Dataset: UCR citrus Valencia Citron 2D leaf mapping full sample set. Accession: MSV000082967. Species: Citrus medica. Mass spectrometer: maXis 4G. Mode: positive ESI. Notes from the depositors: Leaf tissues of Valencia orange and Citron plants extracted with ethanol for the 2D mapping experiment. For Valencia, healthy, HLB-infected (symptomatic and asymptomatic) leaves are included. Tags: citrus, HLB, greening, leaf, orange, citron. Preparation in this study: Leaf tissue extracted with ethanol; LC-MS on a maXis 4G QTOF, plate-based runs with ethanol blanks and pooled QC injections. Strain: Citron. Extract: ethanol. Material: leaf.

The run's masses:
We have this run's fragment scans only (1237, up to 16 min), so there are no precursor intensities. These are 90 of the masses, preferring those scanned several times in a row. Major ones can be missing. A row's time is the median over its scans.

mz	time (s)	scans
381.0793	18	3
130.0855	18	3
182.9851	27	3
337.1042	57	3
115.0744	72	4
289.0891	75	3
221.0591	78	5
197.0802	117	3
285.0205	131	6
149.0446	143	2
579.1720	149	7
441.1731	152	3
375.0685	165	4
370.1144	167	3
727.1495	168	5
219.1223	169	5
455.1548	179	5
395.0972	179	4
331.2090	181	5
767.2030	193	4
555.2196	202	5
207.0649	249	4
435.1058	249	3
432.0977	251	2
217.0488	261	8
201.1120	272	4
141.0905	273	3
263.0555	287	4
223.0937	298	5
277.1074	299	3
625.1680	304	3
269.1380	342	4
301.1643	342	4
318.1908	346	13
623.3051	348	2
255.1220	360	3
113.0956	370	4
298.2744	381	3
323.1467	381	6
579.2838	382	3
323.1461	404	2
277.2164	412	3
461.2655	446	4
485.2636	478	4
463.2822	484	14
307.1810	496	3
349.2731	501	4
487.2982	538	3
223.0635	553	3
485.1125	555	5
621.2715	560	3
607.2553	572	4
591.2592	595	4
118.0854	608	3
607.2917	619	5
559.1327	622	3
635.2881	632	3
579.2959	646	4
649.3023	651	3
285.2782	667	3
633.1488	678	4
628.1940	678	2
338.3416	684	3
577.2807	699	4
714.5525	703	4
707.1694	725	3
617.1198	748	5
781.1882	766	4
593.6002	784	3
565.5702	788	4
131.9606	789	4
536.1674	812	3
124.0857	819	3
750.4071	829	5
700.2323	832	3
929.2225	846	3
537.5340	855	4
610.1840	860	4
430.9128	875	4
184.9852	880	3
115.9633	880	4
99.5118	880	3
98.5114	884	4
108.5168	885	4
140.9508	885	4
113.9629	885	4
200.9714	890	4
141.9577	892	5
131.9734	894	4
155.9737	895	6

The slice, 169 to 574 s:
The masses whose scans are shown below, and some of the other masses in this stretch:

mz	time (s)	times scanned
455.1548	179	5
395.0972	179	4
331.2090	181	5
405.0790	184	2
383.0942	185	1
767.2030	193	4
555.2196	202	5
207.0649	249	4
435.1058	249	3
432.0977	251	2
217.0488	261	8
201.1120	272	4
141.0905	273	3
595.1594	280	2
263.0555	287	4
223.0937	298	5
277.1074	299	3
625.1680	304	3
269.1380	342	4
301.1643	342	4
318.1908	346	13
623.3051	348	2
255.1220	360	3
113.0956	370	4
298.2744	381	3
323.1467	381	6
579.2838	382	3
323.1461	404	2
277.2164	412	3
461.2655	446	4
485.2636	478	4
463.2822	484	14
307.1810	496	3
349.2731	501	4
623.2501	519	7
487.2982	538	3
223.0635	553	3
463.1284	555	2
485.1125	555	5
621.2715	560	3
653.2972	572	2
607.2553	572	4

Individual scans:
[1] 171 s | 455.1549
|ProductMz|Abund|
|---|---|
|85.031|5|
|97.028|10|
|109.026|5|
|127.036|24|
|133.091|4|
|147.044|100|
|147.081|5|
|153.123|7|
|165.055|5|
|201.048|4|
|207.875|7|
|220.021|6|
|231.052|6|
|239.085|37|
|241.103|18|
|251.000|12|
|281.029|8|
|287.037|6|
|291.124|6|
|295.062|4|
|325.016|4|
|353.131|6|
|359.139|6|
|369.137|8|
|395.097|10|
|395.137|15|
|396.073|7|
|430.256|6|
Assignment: Tentative composition C21H27O11+.
Fragment ions:
97.028 C5H5O2+
147.044 C9H7O2+
147.081 C10H11O+
165.055 C9H9O3+
239.085 C19H11+
281.029 C12H9O8+
287.037 C11H11O9+
291.124 C16H19O5+
395.097 C18H19O10+

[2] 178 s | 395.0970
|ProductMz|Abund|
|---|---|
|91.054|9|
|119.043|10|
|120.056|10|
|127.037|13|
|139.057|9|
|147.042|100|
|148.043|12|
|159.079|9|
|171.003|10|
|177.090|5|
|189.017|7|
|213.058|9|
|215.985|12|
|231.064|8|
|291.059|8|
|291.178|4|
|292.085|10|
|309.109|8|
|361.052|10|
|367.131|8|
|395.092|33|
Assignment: Tentative composition C18H19O10+. Possibly formed in the source. Some main peaks are unassigned, so the spectrum may be mixed.

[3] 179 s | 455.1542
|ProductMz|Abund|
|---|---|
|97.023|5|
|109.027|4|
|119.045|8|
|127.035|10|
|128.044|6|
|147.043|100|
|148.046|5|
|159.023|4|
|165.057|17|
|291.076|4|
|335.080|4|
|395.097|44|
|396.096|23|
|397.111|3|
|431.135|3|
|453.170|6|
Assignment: Tentative composition C21H27O11+. A better scan would help confirm this.
Fragment ions:
147.043 C9H7O2+
395.097 C18H19O10+

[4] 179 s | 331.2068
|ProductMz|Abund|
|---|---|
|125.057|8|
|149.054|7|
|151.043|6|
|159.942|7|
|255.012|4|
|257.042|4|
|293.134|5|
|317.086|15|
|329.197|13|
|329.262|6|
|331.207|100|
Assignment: Tentative composition C15H32NaO6+. This ion alone may not settle the call.

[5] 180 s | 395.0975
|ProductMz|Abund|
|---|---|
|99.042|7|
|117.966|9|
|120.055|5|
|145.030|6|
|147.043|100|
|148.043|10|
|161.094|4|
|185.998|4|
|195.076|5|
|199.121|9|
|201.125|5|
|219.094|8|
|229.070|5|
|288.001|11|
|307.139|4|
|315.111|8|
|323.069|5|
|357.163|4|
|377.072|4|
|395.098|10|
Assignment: Likely formula C18H20O11 ([M+H-H2O]+, ion C18H19O10+). A better scan would help confirm this.
Fragment ions:
147.043 C9H7O2+
201.125 C14H17O+
229.070 C10H13O6+
395.098 precursor

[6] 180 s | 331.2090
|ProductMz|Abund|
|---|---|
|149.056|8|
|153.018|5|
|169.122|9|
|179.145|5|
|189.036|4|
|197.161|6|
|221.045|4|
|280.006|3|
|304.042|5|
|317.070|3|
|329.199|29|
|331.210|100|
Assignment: Tentative composition C15H32NaO6+. This ion alone may not settle the call.

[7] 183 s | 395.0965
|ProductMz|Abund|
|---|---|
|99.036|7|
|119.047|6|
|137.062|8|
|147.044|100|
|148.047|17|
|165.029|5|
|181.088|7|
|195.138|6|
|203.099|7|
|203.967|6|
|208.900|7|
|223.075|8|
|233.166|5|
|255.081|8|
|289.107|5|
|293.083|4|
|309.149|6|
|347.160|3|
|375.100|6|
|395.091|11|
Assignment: Likely formula C18H20O11 ([M+H-H2O]+, ion C18H19O10+). A better scan would help confirm this.
Fragment ions:
147.044 C9H7O2+
223.075 C15H11O2+
289.107 C16H17O5+

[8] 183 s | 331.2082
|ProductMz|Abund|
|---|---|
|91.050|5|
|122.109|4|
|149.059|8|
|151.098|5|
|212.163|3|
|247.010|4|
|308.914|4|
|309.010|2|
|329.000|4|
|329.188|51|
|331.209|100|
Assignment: The ion is C15H32NaO6+. This ion alone may not settle the call.

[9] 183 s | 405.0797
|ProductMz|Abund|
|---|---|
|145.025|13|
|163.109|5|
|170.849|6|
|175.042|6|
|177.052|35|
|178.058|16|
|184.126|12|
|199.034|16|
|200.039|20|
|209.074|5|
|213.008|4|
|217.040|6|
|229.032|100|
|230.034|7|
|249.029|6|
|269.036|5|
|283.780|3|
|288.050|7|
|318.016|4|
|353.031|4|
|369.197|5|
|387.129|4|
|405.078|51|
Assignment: Likely formula C17H18O10 ([M+Na]+, ion C17H18NaO10+). A better scan would help confirm this.
Fragment ions:
145.025 C7H6NaO2+
177.052 C8H10NaO3+
405.078 precursor
Possible structures for C17H18O10 [M+Na]+ (probability):
0.09 COC(=O)C(O)C1OC(=O)C(O)C1OC(=O)C=Cc1ccc(O)c(OC)c1
0.07 COC(=O)C(CC(=O)O)C(OC(=O)C=Cc1ccc(O)c(OC)c1)C(=O)O (in silico)
0.84 not listed

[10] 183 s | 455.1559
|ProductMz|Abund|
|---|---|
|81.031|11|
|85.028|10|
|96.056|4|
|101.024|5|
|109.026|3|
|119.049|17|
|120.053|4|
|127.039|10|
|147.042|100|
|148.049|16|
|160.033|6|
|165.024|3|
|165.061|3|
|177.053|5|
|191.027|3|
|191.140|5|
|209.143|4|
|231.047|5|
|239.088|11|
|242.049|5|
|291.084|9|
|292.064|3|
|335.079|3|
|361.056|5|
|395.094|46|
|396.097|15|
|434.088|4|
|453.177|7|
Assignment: Tentative composition C21H27O11+. Some main peaks are unassigned, so the spectrum may be mixed.

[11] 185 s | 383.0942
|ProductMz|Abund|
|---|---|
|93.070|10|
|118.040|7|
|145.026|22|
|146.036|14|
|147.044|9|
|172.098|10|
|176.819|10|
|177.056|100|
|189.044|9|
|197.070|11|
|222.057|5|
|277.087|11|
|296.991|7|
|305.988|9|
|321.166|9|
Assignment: Comes out with scan 9, and the two masses fit one molecule, C17H18O10, as [M+Na]+ there and [M+H]+ here. So this ion is probably C17H19O10+.
Fragment ions:
93.070 C7H9+
147.044 C9H7O2+
177.056 C10H9O3+

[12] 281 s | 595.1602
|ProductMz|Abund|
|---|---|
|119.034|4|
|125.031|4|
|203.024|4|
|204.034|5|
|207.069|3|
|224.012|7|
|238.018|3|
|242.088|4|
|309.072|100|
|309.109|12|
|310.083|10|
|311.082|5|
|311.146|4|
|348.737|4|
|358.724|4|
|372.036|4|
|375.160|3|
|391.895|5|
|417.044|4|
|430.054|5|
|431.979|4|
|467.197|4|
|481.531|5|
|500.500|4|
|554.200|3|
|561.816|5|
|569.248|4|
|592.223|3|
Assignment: The ion is C32H28NaO10+. A better scan would help confirm this.
Fragment ions:
309.072 C16H14NaO5+

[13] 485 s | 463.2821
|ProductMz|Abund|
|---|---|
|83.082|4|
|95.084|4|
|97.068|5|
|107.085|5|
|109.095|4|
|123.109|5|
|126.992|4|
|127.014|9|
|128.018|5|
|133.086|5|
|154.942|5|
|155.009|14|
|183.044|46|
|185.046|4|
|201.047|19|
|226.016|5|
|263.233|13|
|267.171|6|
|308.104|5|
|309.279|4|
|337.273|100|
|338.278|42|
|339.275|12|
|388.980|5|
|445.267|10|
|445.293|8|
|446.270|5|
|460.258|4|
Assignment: Likely formula C23H43O7P ([M+H]+, ion C23H44O7P+). Likely class: Glycerophospholipids.
Fragment ions:
95.084 C7H11+
107.085 C8H11+
127.014 C2H8O4P+
133.086 C6H13O3+
155.009 C3H8O5P+
183.044 C12H7O2+
267.171 C12H28O4P+
337.273 C21H37O3+
445.267 C23H42O6P+
Possible structures for C23H43O7P [M+H]+ (probability):
0.50 CCCCCC=CCC=CCCCCCCCC(=O)OCC(O)COP(=O)(O)OCC
0.04 CCCCCC=CCC=CCCCCCCCC(=O)OCC(O)COP(=O)(OC)OC (in silico)
0.03 CCCCCC=CCC=CCCCCCCCC(=O)OC(CO)COP(=O)(O)OCC (in silico)
0.43 not listed

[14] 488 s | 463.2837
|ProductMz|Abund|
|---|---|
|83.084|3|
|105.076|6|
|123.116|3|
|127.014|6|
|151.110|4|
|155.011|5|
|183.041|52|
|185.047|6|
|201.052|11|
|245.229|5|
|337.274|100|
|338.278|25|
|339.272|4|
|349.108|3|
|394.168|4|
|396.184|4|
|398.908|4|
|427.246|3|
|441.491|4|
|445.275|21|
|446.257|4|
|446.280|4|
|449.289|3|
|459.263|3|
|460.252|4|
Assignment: Likely formula C23H43O7P ([M+H]+, ion C23H44O7P+). Likely class: Glycerophospholipids.
Fragment ions:
151.110 C10H15O+
183.041 C5H12O5P+
201.052 C5H14O6P+
337.274 C21H37O3+
Possible structures for C23H43O7P [M+H]+ (probability):
0.50 CCCCCC=CCC=CCCCCCCCC(=O)OCC(O)COP(=O)(O)OCC
0.04 CCCCCC=CCC=CCCCCCCCC(=O)OCC(O)COP(=O)(OC)OC (in silico)
0.03 CCCCCC=CCC=CCCCCCCCC(=O)OC(CO)COP(=O)(O)OCC (in silico)
0.43 not listed

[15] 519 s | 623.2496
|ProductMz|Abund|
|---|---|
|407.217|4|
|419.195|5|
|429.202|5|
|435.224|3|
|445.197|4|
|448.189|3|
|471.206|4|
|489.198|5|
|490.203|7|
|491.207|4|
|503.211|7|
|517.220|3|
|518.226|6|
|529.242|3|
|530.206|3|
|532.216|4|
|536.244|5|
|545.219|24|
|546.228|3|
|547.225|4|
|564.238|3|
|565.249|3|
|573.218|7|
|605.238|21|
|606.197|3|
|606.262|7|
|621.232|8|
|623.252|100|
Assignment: Likely formula C35H34N4O7 ([M+H]+, ion C35H35N4O7+). Likely class: Tetrapyrroles and derivatives.
Fragment ions:
471.206 C32H27N2O2+
489.198 C28H29N2O6+
490.203 C32H28NO4+
491.207 C30H27N4O3+
518.226 C29H32N3O6+
530.206 C33H28N3O4+
536.244 C34H34NO5+
545.219 C33H29N4O4+
605.238 C35H33N4O6+
623.252 precursor
Possible structures for C35H34N4O7 [M+H]+ (probability):
0.05 C=CC1=C(C)C2=NC1=CC1=NC(=CC3=NC4=C(C5=NC(=C2)C(C)C5CCC(=O)O)C(O)(C(=O)OC)OC(=O)C4=C3C)C(CC)=C1C (in silico)
0.03 CCC1=C(C)c2cc3nc(cc4[nH]c(c5c6[nH]c(cc1n2)c(C)c6C(=O)OC5=O)C(CCC(=O)OC)C4C)C(C)=C3C=CC(=O)O
0.03 CCC1=C(C)c2cc3[nH]c(cc4nc(c5c6[nH]c(cc1n2)c(C)c6C(=O)C5(O)C(=O)OC)C(C=CC(=O)O)=C4C)c(C)c3C(C)O (in silico)
0.89 not listed

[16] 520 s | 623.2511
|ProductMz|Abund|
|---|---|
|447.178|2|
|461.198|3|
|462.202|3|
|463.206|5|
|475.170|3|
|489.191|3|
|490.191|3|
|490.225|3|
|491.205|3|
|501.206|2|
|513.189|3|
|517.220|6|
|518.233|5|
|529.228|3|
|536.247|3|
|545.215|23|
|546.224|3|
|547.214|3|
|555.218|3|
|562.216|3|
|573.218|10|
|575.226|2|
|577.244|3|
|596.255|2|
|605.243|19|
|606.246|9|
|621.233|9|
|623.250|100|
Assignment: Likely formula C35H34N4O7 ([M+H]+, ion C35H35N4O7+). Likely class: Tetrapyrroles and derivatives.
Fragment ions:
461.198 C29H25N4O2+
475.170 C28H27O7+
490.191 C34H24N3O+
518.233 C34H32NO4+
529.228 C31H33N2O6+
545.215 C33H29N4O4+
555.218 C31H31N4O6+
575.226 C34H31N4O5+
577.244 C34H33N4O5+
623.250 precursor
Possible structures for C35H34N4O7 [M+H]+ (probability):
0.06 CCC1=C(C)c2cc3nc(cc4[nH]c(c5c6[nH]c(cc1n2)c(C)c6C(=O)OC5=O)C(CCC(=O)OC)C4C)C(C)=C3C=CC(=O)O
0.05 C=CC1=C(C)C2=NC1=CC1=NC(=CC3=NC4=C(C5=NC(=C2)C(C)C5CCC(=O)O)C(O)(C(=O)OC)OC(=O)C4=C3C)C(CC)=C1C (in silico)
0.04 CCC1=C(C)c2cc3[nH]c(cc4nc(c5c6[nH]c(cc1n2)c(C)c6C(=O)C5(O)C(=O)OC)C(C=CC(=O)O)=C4C)c(C)c3C(C)O (in silico)
0.85 not listed

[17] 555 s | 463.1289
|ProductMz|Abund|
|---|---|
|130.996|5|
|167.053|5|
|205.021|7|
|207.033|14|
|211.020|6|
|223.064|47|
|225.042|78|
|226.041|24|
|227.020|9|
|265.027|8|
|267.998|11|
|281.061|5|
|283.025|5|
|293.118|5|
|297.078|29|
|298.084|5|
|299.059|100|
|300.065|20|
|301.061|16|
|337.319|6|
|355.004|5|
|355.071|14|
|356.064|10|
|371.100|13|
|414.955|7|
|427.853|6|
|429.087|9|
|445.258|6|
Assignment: Reads as siloxane background ion.

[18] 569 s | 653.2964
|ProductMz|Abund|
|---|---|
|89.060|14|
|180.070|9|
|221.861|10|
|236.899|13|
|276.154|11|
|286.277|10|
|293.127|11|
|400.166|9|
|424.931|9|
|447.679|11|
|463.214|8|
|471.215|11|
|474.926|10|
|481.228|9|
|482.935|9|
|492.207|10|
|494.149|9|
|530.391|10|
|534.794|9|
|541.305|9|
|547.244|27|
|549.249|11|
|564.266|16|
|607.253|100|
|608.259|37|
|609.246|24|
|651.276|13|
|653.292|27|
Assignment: Tentative composition C37H41N4O7+.
Fragment ions:
276.154 C11H22N3O5+
293.127 C18H17N2O2+
541.305 C34H41N2O4+
549.249 C33H33N4O4+
564.266 C31H38N3O7+
607.253 C35H35N4O6+
653.292 precursor

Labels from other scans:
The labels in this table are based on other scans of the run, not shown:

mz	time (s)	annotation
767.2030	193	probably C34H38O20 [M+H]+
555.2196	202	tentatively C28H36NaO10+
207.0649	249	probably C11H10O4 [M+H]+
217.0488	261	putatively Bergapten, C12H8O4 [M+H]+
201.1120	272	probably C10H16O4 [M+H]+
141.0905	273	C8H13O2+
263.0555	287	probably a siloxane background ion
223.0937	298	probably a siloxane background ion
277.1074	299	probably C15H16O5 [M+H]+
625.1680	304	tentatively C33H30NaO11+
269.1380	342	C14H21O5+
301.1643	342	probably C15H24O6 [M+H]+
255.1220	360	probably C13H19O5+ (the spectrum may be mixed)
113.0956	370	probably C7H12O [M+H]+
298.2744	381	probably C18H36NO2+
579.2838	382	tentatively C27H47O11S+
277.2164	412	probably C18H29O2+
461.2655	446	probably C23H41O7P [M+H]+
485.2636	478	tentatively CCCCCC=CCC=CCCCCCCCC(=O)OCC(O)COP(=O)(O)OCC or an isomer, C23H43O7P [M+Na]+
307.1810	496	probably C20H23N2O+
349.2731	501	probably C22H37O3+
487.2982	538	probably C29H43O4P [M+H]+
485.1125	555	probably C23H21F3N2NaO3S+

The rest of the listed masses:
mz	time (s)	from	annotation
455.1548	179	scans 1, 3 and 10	tentatively C21H27O11+
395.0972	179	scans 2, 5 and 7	probably C18H20O11 [M+H-H2O]+
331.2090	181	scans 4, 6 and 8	tentatively C15H32NaO6+
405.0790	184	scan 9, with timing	probably [M+Na]+ of the molecule that gives 383.0942 (C17H18O10)
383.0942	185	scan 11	probably C17H18O10 [M+H]+
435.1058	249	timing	probably [2M+Na]+ of the molecule that gives 207.0649 (C11H10O4)
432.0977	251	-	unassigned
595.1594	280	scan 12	probably C32H28NaO10+
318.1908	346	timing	probably [M+NH4]+ of the molecule that gives 301.1643 (C15H24O6)
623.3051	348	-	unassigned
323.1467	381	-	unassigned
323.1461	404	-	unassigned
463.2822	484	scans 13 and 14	probably C23H43O7P [M+H]+
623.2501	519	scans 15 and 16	probably C35H34N4O7 [M+H]+
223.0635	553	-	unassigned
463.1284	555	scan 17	probably a siloxane background ion
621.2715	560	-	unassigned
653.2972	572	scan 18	tentatively C37H41N4O7+
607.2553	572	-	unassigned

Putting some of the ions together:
- At 185 s, 2 masses probably come from one molecule, C17H18O10: 383.0942 [M+H]+ and 405.0790 [M+Na]+.
- At 249 s, 2 masses probably come from one molecule, C11H10O4: 207.0649 [M+H]+ and 435.1058 [2M+Na]+.
- At 342 s, 2 masses probably come from one molecule, C15H24O6: 301.1643 [M+H]+ and 318.1908 [M+NH4]+.